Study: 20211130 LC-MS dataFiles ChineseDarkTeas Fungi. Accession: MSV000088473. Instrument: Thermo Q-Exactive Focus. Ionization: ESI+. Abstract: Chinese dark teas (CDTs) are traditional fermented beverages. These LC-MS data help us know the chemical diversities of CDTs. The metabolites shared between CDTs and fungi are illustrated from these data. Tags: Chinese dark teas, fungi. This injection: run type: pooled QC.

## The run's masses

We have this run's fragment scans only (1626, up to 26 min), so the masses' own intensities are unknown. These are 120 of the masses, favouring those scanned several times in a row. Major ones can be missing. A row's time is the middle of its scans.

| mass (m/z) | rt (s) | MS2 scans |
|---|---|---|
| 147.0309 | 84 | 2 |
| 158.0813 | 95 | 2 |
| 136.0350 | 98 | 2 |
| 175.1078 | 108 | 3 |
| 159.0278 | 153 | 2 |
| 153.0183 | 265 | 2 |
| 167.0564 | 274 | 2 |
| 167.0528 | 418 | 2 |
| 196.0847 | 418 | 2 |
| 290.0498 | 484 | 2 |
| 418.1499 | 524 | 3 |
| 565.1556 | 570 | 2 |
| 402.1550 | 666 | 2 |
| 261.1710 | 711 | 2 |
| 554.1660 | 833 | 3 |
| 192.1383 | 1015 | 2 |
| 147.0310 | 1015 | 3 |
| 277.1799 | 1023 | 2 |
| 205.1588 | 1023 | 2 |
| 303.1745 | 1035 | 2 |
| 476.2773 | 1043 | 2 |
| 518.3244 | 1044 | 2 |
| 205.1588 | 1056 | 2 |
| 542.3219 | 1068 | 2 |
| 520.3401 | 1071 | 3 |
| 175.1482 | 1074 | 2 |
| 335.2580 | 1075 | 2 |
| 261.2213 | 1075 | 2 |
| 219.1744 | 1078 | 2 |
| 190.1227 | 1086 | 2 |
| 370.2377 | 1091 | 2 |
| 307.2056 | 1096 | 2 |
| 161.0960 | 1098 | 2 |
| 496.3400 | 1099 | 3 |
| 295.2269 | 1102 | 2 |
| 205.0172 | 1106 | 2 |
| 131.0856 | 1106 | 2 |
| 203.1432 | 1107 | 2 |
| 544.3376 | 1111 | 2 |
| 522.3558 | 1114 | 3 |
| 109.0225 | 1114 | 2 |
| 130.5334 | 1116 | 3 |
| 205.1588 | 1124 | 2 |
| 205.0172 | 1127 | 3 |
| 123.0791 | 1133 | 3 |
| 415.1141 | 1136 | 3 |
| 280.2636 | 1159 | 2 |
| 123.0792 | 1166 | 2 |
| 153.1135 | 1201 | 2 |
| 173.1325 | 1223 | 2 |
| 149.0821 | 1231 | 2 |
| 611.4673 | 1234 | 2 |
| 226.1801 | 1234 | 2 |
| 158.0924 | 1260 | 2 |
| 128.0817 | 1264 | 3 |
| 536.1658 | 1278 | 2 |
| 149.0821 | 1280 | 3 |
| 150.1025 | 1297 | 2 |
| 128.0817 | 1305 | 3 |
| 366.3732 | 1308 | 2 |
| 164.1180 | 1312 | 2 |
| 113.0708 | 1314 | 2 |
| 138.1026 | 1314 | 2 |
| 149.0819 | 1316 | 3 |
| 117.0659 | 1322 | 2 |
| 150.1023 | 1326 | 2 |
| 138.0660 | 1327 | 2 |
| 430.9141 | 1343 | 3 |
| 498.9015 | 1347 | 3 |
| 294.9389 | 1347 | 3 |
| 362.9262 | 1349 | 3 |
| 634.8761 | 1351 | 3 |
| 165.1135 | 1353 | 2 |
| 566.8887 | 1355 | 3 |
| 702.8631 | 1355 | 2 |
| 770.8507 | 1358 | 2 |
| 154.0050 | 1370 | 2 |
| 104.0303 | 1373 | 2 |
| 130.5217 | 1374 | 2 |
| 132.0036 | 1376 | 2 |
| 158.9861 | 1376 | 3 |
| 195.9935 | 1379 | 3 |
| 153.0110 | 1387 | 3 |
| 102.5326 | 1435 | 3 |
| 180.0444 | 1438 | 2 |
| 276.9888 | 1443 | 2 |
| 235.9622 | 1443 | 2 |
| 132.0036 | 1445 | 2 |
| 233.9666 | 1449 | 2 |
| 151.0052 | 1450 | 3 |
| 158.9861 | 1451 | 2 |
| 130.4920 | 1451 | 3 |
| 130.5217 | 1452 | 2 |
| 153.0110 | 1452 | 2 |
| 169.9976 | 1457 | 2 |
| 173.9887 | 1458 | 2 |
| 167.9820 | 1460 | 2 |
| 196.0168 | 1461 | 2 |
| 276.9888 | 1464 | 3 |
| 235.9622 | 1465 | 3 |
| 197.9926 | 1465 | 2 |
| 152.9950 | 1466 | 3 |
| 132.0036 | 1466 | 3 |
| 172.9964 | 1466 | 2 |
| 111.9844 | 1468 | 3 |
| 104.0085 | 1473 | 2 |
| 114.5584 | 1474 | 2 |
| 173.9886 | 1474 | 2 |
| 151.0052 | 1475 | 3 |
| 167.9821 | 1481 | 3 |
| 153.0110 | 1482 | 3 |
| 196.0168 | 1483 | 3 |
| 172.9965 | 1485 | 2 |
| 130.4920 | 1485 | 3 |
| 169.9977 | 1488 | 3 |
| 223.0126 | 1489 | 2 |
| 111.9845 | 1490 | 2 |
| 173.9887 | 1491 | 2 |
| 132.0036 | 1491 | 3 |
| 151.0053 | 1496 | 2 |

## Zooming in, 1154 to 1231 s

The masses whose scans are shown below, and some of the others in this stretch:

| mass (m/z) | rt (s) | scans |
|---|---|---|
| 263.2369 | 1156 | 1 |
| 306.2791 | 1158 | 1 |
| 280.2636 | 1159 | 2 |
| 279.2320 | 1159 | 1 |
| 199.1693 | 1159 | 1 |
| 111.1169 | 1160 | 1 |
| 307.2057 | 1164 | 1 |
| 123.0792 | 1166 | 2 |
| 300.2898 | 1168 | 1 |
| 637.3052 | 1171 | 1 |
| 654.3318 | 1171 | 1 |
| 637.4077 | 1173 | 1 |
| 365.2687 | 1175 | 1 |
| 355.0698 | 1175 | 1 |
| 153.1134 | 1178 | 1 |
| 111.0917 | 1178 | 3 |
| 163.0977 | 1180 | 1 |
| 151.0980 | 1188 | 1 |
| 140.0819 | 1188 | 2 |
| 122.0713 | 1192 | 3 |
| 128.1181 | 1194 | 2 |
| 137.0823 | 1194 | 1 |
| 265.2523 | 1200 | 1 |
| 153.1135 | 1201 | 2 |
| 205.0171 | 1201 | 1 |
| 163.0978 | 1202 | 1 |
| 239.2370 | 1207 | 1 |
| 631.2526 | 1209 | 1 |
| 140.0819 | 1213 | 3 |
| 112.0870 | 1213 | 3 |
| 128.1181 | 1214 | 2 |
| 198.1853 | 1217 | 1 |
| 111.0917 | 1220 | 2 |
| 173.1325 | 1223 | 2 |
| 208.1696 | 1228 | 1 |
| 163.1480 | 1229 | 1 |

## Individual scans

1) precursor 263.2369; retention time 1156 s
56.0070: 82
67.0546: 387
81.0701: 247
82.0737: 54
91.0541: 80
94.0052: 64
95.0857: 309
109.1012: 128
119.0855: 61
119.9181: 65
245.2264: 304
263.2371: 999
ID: Ion formula C18H31O+; adduct and structure open.
Peak formulas, by exact mass:
  263.2371 C18H31O+ (precursor)
  245.2264 C18H29+ (loss of H2O)
  119.0855 C9H11+ (loss of C9H20O)
  109.1012 C8H13+ (loss of C10H18O)
  95.0857 C7H11+ (loss of C11H20O)
  91.0541 C7H7+ (loss of C11H24O)
  81.0701 C6H9+ (loss of C12H22O)
  67.0546 C5H7+ (loss of C13H24O)

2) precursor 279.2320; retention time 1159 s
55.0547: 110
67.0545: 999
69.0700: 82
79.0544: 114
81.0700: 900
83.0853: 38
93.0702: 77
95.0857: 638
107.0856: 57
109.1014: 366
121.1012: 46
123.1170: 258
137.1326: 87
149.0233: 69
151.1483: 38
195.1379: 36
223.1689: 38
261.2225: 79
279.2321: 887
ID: Ion formula C18H31O2+; adduct and structure open. Class: Fatty Acyls.
Peak formulas, by exact mass:
  279.2321 C18H31O2+ (precursor)
  261.2225 C18H29O+ (loss of H2O)
  137.1326 C10H17+ (loss of C8H14O2)
  123.1170 C9H15+ (loss of C9H16O2)
  121.1012 C9H13+ (loss of C9H18O2)
  109.1014 C8H13+ (loss of C10H18O2)
  107.0856 C8H11+ (loss of C10H20O2)
  95.0857 C7H11+ (loss of C11H20O2)
  93.0702 C7H9+ (loss of C11H22O2)
  81.0700 C6H9+ (loss of C12H22O2)
  79.0544 C6H7+
  69.0700 C5H9+
  67.0545 C5H7+
  55.0547 C4H7+

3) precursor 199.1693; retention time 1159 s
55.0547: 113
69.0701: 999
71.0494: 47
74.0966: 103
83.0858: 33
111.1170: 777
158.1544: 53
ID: Ion formula C12H23O2+; adduct and structure open.
Peak formulas, by exact mass:
  111.1170 C8H15+ (loss of C4H8O2)
  71.0494 C4H7O+ (loss of C8H16O)
  69.0701 C5H9+ (loss of C7H14O2)
  55.0547 C4H7+ (loss of C8H16O2)

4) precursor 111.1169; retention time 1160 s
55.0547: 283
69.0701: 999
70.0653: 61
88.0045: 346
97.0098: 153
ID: Ion formula C8H15+; adduct and structure open.
Peak formulas, by exact mass:
  69.0701 C5H9+ (loss of C3H6)
  55.0547 C4H7+ (loss of C4H8)

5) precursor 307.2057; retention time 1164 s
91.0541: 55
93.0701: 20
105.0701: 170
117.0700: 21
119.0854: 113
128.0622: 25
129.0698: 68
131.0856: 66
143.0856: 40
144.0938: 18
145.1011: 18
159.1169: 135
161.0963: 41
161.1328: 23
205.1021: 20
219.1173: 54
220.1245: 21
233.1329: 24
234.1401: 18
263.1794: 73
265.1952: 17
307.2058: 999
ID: Ion formula C22H27O+; adduct and structure open.
Peak formulas, by exact mass:
  307.2058 C22H27O+ (precursor)
  265.1952 C20H25+ (loss of C2H2O)
  263.1794 C20H23+ (loss of C2H4O)
  234.1401 C18H18+•
  233.1329 C18H17+ (loss of C4H10O)
  220.1245 C17H16+•
  219.1173 C17H15+ (loss of C5H12O)
  205.1021 C16H13+ (loss of C6H14O)
  161.1328 C12H17+ (loss of C10H10O)
  161.0963 C11H13O+ (loss of C11H14)
  159.1169 C12H15+ (loss of C10H12O)
  145.1011 C11H13+ (loss of C11H14O)
  144.0938 C11H12+•
  143.0856 C11H11+ (loss of C11H16O)
  131.0856 C10H11+ (loss of C12H16O)
  129.0698 C10H9+ (loss of C12H18O)
  128.0622 C10H8+•
  119.0854 C9H11+ (loss of C13H16O)
  117.0700 C9H9+ (loss of C13H18O)
  105.0701 C8H9+
  93.0701 C7H9+
  91.0541 C7H7+

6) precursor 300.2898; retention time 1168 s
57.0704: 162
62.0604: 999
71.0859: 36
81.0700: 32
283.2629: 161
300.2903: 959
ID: [M+H]+, C18H37NO2, CCCCCCCCCCCCCCCC(=O)NCCO, Palmitoylethanolamide [level 2] Chain, branch and double-bond positions are not determined. Compound class: Carboximidic acids and derivatives.
Peak formulas, by exact mass:
  300.2903 C18H38NO2+ (precursor)
  283.2629 C18H35O2+ (loss of NH3)
  81.0700 C6H9+
  71.0859 C5H11+
  62.0604 C2H8NO+
  57.0704 C4H9+

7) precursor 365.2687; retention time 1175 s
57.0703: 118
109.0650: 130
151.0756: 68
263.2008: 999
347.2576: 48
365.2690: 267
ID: Ion formula C22H37O4+; adduct and structure open.
Peak formulas, by exact mass:
  365.2690 C22H37O4+ (precursor)
  347.2576 C22H35O3+ (loss of H2O)
  263.2008 C17H27O2+ (loss of C5H10O2)
  151.0756 C9H11O2+
  109.0650 C7H9O+
  57.0703 C4H9+

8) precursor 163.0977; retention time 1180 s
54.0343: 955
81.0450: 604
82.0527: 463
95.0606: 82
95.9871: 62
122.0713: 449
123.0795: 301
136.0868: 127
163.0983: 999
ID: Ion formula C8H11N4+; adduct and structure open.
Peak formulas, by exact mass:
  163.0983 C8H11N4+ (precursor)
  136.0868 C7H10N3+ (loss of HCN)
  123.0795 C6H9N3+•
  122.0713 C6H8N3+ (loss of C2H3N)
  95.0606 C5H7N2+ (loss of C3H4N2)
  81.0450 C4H5N2+ (loss of C4H6N2)
  54.0343 C3H4N+ (loss of C5H7N3)

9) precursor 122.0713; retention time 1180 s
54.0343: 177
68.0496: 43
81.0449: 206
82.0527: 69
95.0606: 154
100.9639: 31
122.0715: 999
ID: Ion formula C6H8N3+; adduct and structure open.
Peak formulas, by exact mass:
  122.0715 C6H8N3+ (precursor)
  95.0606 C5H7N2+ (loss of HCN)
  81.0449 C4H5N2+ (loss of C2H3N)
  68.0496 C4H6N+ (loss of C2H2N2)
  54.0343 C3H4N+ (loss of C3H4N2)

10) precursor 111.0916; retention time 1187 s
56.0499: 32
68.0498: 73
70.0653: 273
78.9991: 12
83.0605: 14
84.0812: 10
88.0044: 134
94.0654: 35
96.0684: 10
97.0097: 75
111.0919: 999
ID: Ion formula C6H11N2+; adduct and structure open.
Peak formulas, by exact mass:
  111.0919 C6H11N2+ (precursor)
  94.0654 C6H8N+ (loss of NH3)
  83.0605 C4H7N2+ (loss of C2H4)
  70.0653 C4H8N+ (loss of C2H3N)
  68.0498 C4H6N+ (loss of C2H5N)
  56.0499 C3H6N+ (loss of C3H5N)

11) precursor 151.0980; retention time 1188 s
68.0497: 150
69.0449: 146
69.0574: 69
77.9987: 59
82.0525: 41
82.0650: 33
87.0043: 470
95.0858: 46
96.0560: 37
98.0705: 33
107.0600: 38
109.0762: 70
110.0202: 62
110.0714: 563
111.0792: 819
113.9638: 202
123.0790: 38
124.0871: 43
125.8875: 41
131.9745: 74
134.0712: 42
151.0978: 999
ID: Ion formula C7H11N4+; adduct and structure open.
Peak formulas, by exact mass:
  151.0978 C7H11N4+ (precursor)
  134.0712 C7H8N3+ (loss of NH3)
  124.0871 C6H10N3+ (loss of HCN)
  110.0714 C5H8N3+ (loss of C2H3N)
  109.0762 C6H9N2+ (loss of CH2N2)
  107.0600 C6H7N2+ (loss of CH4N2)
  98.0705 C4H8N3+ (loss of C3H3N)
  96.0560 C4H6N3+ (loss of C3H5N)
  82.0650 C5H8N+ (loss of C2H3N3)
  69.0449 C3H5N2+ (loss of C4H6N2)
  68.0497 C4H6N+ (loss of C3H5N3)

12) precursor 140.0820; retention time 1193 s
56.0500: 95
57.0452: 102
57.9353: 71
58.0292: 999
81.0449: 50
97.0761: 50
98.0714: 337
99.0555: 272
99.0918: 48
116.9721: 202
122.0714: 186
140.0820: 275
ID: Ion formula C6H10N3O+; adduct and structure open.
Peak formulas, by exact mass:
  140.0820 C6H10N3O+ (precursor)
  122.0714 C6H8N3+ (loss of H2O)
  99.0555 C4H7N2O+ (loss of C2H3N)
  98.0714 C4H8N3+ (loss of C2H2O)
  97.0761 C5H9N2+ (loss of HNCO)
  81.0449 C4H5N2+ (loss of C2H5NO)
  58.0292 C2H4NO+ (loss of C4H6N2)
  57.0452 C2H5N2+ (loss of C4H5NO)
  56.0500 C3H6N+ (loss of C3H4N2O)

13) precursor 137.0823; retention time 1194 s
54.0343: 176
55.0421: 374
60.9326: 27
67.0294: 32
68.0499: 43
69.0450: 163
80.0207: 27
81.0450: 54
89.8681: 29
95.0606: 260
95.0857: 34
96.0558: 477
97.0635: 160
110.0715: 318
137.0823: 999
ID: Ion formula C6H9N4+; adduct and structure open.
Peak formulas, by exact mass:
  137.0823 C6H9N4+ (precursor)
  110.0715 C5H8N3+ (loss of HCN)
  96.0558 C4H6N3+ (loss of C2H3N)
  95.0606 C5H7N2+ (loss of CH2N2)
  81.0450 C4H5N2+ (loss of C2H4N2)
  69.0450 C3H5N2+ (loss of C3H4N2)
  68.0499 C4H6N+ (loss of C2H3N3)
  67.0294 C3H3N2+ (loss of C3H6N2)
  54.0343 C3H4N+ (loss of C3H5N3)

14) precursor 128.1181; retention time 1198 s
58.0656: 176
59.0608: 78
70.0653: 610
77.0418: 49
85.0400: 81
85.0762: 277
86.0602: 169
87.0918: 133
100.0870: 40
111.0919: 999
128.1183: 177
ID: C6H14N3+; most likely C6H13N3 as [M+H]+. No structure assigned.
Peak formulas, by exact mass:
  128.1183 C6H14N3+ (precursor)
  111.0919 C6H11N2+ (loss of NH3)
  100.0870 C4H10N3+ (loss of C2H4)
  87.0918 C4H11N2+ (loss of C2H3N)
  85.0762 C4H9N2+ (loss of C2H5N)
  70.0653 C4H8N+ (loss of C2H6N2)
  59.0608 C2H7N2+ (loss of C4H7N)
  58.0656 C3H8N+ (loss of C3H6N2)
Structure candidates for C6H13N3 [M+H]+, most likely first:
  2-(2-methyl-4,5-dihydroimidazol-1-yl)ethanamine, CC1=NCCN1CCN (23%)
  (2-methyl-1,4,5,6-tetrahydropyrimidin-6-yl)methanamine, CC1=NCCC(CN)N1 (6%)
  2,6-dimethyl-1,4,5,6-tetrahydropyrimidin-4-amine, CC1=NC(N)CC(C)N1 (4%)
  something else (67%)

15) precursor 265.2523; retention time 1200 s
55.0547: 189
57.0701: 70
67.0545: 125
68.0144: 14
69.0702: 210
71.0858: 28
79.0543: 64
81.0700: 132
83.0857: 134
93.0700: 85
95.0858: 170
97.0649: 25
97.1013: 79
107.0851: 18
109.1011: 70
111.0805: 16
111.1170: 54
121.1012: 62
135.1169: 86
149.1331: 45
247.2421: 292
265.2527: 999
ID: Lipid FA 18:1 (C18H34O2, [M+H-H2O]+), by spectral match. Belongs to fatty acid.
Peak formulas, by exact mass:
  265.2527 C18H33O+ (precursor)
  247.2421 C18H31+ (loss of H2O)
  149.1331 C11H17+ (loss of C7H16O)
  135.1169 C10H15+ (loss of C8H18O)
  121.1012 C9H13+ (loss of C9H20O)
  111.1170 C8H15+ (loss of C10H18O)
  111.0805 C7H11O+ (loss of C11H22)
  109.1011 C8H13+ (loss of C10H20O)
  107.0851 C8H11+ (loss of C10H22O)
  97.1013 C7H13+ (loss of C11H20O)
  97.0649 C6H9O+ (loss of C12H24)
  95.0858 C7H11+ (loss of C11H22O)
  93.0700 C7H9+ (loss of C11H24O)
  83.0857 C6H11+ (loss of C12H22O)
  81.0700 C6H9+ (loss of C12H24O)
  79.0543 C6H7+ (loss of C12H26O)
  71.0858 C5H11+ (loss of C13H22O)
  69.0702 C5H9+ (loss of C13H24O)
  67.0545 C5H7+ (loss of C13H26O)
  57.0701 C4H9+
  55.0547 C4H7+

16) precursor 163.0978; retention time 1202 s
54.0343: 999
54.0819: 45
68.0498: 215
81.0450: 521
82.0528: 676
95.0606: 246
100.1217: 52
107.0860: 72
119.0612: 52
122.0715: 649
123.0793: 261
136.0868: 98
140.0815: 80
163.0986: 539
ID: Ion formula C8H11N4+; adduct and structure open.
Peak formulas, by exact mass:
  163.0986 C8H11N4+ (precursor)
  136.0868 C7H10N3+ (loss of HCN)
  123.0793 C6H9N3+•
  122.0715 C6H8N3+ (loss of C2H3N)
  119.0612 C7H7N2+ (loss of CH4N2)
  95.0606 C5H7N2+ (loss of C3H4N2)
  81.0450 C4H5N2+ (loss of C4H6N2)
  68.0498 C4H6N+ (loss of C4H5N3)
  54.0343 C3H4N+ (loss of C5H7N3)

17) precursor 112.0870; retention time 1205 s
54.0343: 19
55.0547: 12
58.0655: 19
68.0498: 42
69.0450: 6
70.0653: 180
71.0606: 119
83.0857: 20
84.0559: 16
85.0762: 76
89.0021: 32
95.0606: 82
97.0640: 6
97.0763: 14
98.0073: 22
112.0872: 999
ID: Ion formula C5H10N3+; adduct and structure open.
Peak formulas, by exact mass:
  112.0872 C5H10N3+ (precursor)
  95.0606 C5H7N2+ (loss of NH3)
  85.0762 C4H9N2+ (loss of HCN)
  84.0559 C3H6N3+ (loss of C2H4)
  71.0606 C3H7N2+ (loss of C2H3N)
  70.0653 C4H8N+ (loss of CH2N2)
  68.0498 C4H6N+ (loss of CH4N2)
  58.0655 C3H8N+ (loss of C2H2N2)
  55.0547 C4H7+ (loss of CH3N3)
  54.0343 C3H4N+ (loss of C2H6N2)

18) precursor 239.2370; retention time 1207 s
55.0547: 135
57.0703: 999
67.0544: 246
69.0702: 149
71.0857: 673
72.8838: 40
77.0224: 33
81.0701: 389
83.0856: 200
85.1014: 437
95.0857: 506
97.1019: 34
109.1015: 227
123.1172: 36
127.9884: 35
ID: Ion formula C16H31O+; adduct and structure open. Class: Fatty Acyls.
Peak formulas, by exact mass:
  109.1015 C8H13+ (loss of C8H18O)
  95.0857 C7H11+ (loss of C9H20O)
  85.1014 C6H13+ (loss of C10H18O)
  83.0856 C6H11+ (loss of C10H20O)
  81.0701 C6H9+ (loss of C10H22O)
  71.0857 C5H11+ (loss of C11H20O)
  69.0702 C5H9+ (loss of C11H22O)
  67.0544 C5H7+ (loss of C11H24O)
  57.0703 C4H9+ (loss of C12H22O)
  55.0547 C4H7+ (loss of C12H24O)

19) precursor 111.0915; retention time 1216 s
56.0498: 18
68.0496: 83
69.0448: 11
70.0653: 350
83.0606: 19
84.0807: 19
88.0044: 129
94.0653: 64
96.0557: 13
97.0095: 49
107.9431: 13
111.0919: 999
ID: Ion formula C6H11N2+; adduct and structure open.
Peak formulas, by exact mass:
  111.0919 C6H11N2+ (precursor)
  94.0653 C6H8N+ (loss of NH3)
  84.0807 C5H10N+ (loss of HCN)
  83.0606 C4H7N2+ (loss of C2H4)
  70.0653 C4H8N+ (loss of C2H3N)
  68.0496 C4H6N+ (loss of C2H5N)
  56.0498 C3H6N+ (loss of C3H5N)

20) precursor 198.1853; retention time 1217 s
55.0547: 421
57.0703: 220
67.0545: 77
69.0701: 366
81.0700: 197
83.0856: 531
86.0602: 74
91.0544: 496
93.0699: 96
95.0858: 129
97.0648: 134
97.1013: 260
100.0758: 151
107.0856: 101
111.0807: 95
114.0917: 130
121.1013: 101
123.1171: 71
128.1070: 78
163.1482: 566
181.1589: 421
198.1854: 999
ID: Ion formula C12H24NO+; adduct and structure open. Class: Fatty Acyls.
Peak formulas, by exact mass:
  198.1854 C12H24NO+ (precursor)
  181.1589 C12H21O+ (loss of NH3)
  163.1482 C12H19+ (loss of H2O + NH3)
  128.1070 C7H14NO+ (loss of C5H10)
  123.1171 C9H15+ (loss of C3H9NO)
  121.1013 C9H13+
  114.0917 C6H12NO+ (loss of C6H12)
  111.0807 C7H11O+ (loss of C5H13N)
  107.0856 C8H11+
  100.0758 C5H10NO+ (loss of C7H14)
  97.1013 C7H13+ (loss of C5H11NO)
  97.0648 C6H9O+ (loss of C6H15N)
  95.0858 C7H11+ (loss of C5H13NO)
  93.0699 C7H9+
  91.0544 C7H7+
  86.0602 C4H8NO+ (loss of C8H16)
  83.0856 C6H11+ (loss of C6H13NO)
  81.0700 C6H9+ (loss of C6H15NO)
  69.0701 C5H9+ (loss of C7H15NO)
  67.0545 C5H7+ (loss of C7H17NO)
  57.0703 C4H9+ (loss of C8H15NO)
  55.0547 C4H7+ (loss of C8H17NO)
Structure candidates for C12H25NO2 [M+H-H2O]+, most likely first:
  3-hydroxydodecanamide, CCCCCCCCCC(O)CC(N)=O (7%)
  CCCCCCC(O)CCCCC(N)=O (in silico) (3%)
  something else (90%)

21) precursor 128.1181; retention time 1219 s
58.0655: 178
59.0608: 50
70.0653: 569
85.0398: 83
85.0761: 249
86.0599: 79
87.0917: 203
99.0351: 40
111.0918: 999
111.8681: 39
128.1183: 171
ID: C6H14N3+; most likely C6H13N3 as [M+H]+. No structure assigned.
Peak formulas, by exact mass:
  128.1183 C6H14N3+ (precursor)
  111.0918 C6H11N2+ (loss of NH3)
  87.0917 C4H11N2+ (loss of C2H3N)
  85.0761 C4H9N2+ (loss of C2H5N)
  70.0653 C4H8N+ (loss of C2H6N2)
  59.0608 C2H7N2+ (loss of C4H7N)
  58.0655 C3H8N+ (loss of C3H6N2)
Structure candidates for C6H13N3 [M+H]+, most likely first:
  2-(2-methyl-4,5-dihydroimidazol-1-yl)ethanamine, CC1=NCCN1CCN (23%)
  (2-methyl-1,4,5,6-tetrahydropyrimidin-6-yl)methanamine, CC1=NCCC(CN)N1 (6%)
  2,6-dimethyl-1,4,5,6-tetrahydropyrimidin-4-amine, CC1=NC(N)CC(C)N1 (4%)
  something else (67%)

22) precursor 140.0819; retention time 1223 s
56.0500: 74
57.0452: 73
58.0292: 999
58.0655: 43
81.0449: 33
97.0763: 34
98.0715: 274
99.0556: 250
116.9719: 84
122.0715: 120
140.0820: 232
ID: Ion formula C6H10N3O+; adduct and structure open.
Peak formulas, by exact mass:
  140.0820 C6H10N3O+ (precursor)
  122.0715 C6H8N3+ (loss of H2O)
  99.0556 C4H7N2O+ (loss of C2H3N)
  98.0715 C4H8N3+ (loss of C2H2O)
  58.0655 C3H8N+ (loss of C3H2N2O)
  58.0292 C2H4NO+ (loss of C4H6N2)
  57.0452 C2H5N2+ (loss of C4H5NO)
  56.0500 C3H6N+ (loss of C3H4N2O)

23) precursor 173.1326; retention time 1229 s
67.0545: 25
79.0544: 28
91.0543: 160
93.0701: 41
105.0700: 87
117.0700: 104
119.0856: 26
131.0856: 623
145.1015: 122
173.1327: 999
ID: Ion formula C13H17+; adduct and structure open.
Peak formulas, by exact mass:
  173.1327 C13H17+ (precursor)
  145.1015 C11H13+ (loss of C2H4)
  131.0856 C10H11+ (loss of C3H6)
  119.0856 C9H11+ (loss of C4H6)
  117.0700 C9H9+ (loss of C4H8)
  105.0700 C8H9+ (loss of C5H8)
  93.0701 C7H9+ (loss of C6H8)
  91.0543 C7H7+ (loss of C6H10)
  79.0544 C6H7+ (loss of C7H10)
  67.0545 C5H7+ (loss of C8H10)

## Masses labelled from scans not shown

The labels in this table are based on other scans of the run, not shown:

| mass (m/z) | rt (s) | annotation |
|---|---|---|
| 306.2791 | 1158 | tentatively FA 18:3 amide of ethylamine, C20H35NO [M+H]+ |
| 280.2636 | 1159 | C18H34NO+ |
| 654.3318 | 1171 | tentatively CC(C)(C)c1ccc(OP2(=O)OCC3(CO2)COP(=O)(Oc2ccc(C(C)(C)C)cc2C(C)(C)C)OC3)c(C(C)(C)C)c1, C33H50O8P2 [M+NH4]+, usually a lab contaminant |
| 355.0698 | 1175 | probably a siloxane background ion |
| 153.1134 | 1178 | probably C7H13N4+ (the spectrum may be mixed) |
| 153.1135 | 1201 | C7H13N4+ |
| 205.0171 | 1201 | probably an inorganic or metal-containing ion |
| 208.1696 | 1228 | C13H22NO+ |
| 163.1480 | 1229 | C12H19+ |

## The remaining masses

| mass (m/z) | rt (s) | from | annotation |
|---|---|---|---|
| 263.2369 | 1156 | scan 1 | C18H31O+ |
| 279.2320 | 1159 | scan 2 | C18H31O2+ |
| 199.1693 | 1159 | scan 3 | C12H23O2+ |
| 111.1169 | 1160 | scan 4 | C8H15+ |
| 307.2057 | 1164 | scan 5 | C22H27O+ |
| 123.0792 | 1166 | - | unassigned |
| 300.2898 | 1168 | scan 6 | putatively Palmitoylethanolamide or an isomer, C18H37NO2 [M+H]+ |
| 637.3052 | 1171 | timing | probably [M+H]+ of the molecule that gives 654.3318 (C33H50O8P2), usually a lab contaminant |
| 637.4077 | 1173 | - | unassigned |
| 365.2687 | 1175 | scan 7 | C22H37O4+ |
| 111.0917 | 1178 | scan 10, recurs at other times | C6H11N2+ (perhaps background, or a peak's tail) |
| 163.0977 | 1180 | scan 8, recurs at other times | C8H11N4+ (perhaps background, or a peak's tail) |
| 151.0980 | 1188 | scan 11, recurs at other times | C7H11N4+ (perhaps background, or a peak's tail) |
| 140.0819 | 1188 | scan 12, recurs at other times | C6H10N3O+ (perhaps background, or a peak's tail) |
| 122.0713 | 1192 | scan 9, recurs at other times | C6H8N3+ (perhaps background, or a peak's tail) |
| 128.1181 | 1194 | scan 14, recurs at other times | probably C6H13N3 [M+H]+ (perhaps background, or a peak's tail) |
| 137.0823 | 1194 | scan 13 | C6H9N4+ |
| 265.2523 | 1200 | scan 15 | putatively FA 18:1, C18H34O2 [M+H-H2O]+ |
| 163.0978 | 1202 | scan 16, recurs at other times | C8H11N4+ (perhaps background, or a peak's tail) |
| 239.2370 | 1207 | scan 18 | C16H31O+ |
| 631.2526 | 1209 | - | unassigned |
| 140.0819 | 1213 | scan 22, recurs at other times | C6H10N3O+ (perhaps background, or a peak's tail) |
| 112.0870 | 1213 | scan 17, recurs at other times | C5H10N3+ (perhaps background, or a peak's tail) |
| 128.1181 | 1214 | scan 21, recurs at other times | probably C6H13N3 [M+H]+ (perhaps background, or a peak's tail) |
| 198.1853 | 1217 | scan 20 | C12H24NO+ |
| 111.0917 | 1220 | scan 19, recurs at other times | C6H11N2+ (perhaps background, or a peak's tail) |
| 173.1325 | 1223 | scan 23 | C13H17+ |

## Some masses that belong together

- At 1171 s, 2 masses probably come from one molecule, tentatively CC(C)(C)c1ccc(OP2(=O)OCC3(CO2)COP(=O)(Oc2ccc(C(C)(C)C)cc2C(C)(C)C)OC3)c(C(C)(C)C)c1 (C33H50O8P2), usually a lab contaminant: 654.3318 [M+NH4]+ and 637.3052 [M+H]+.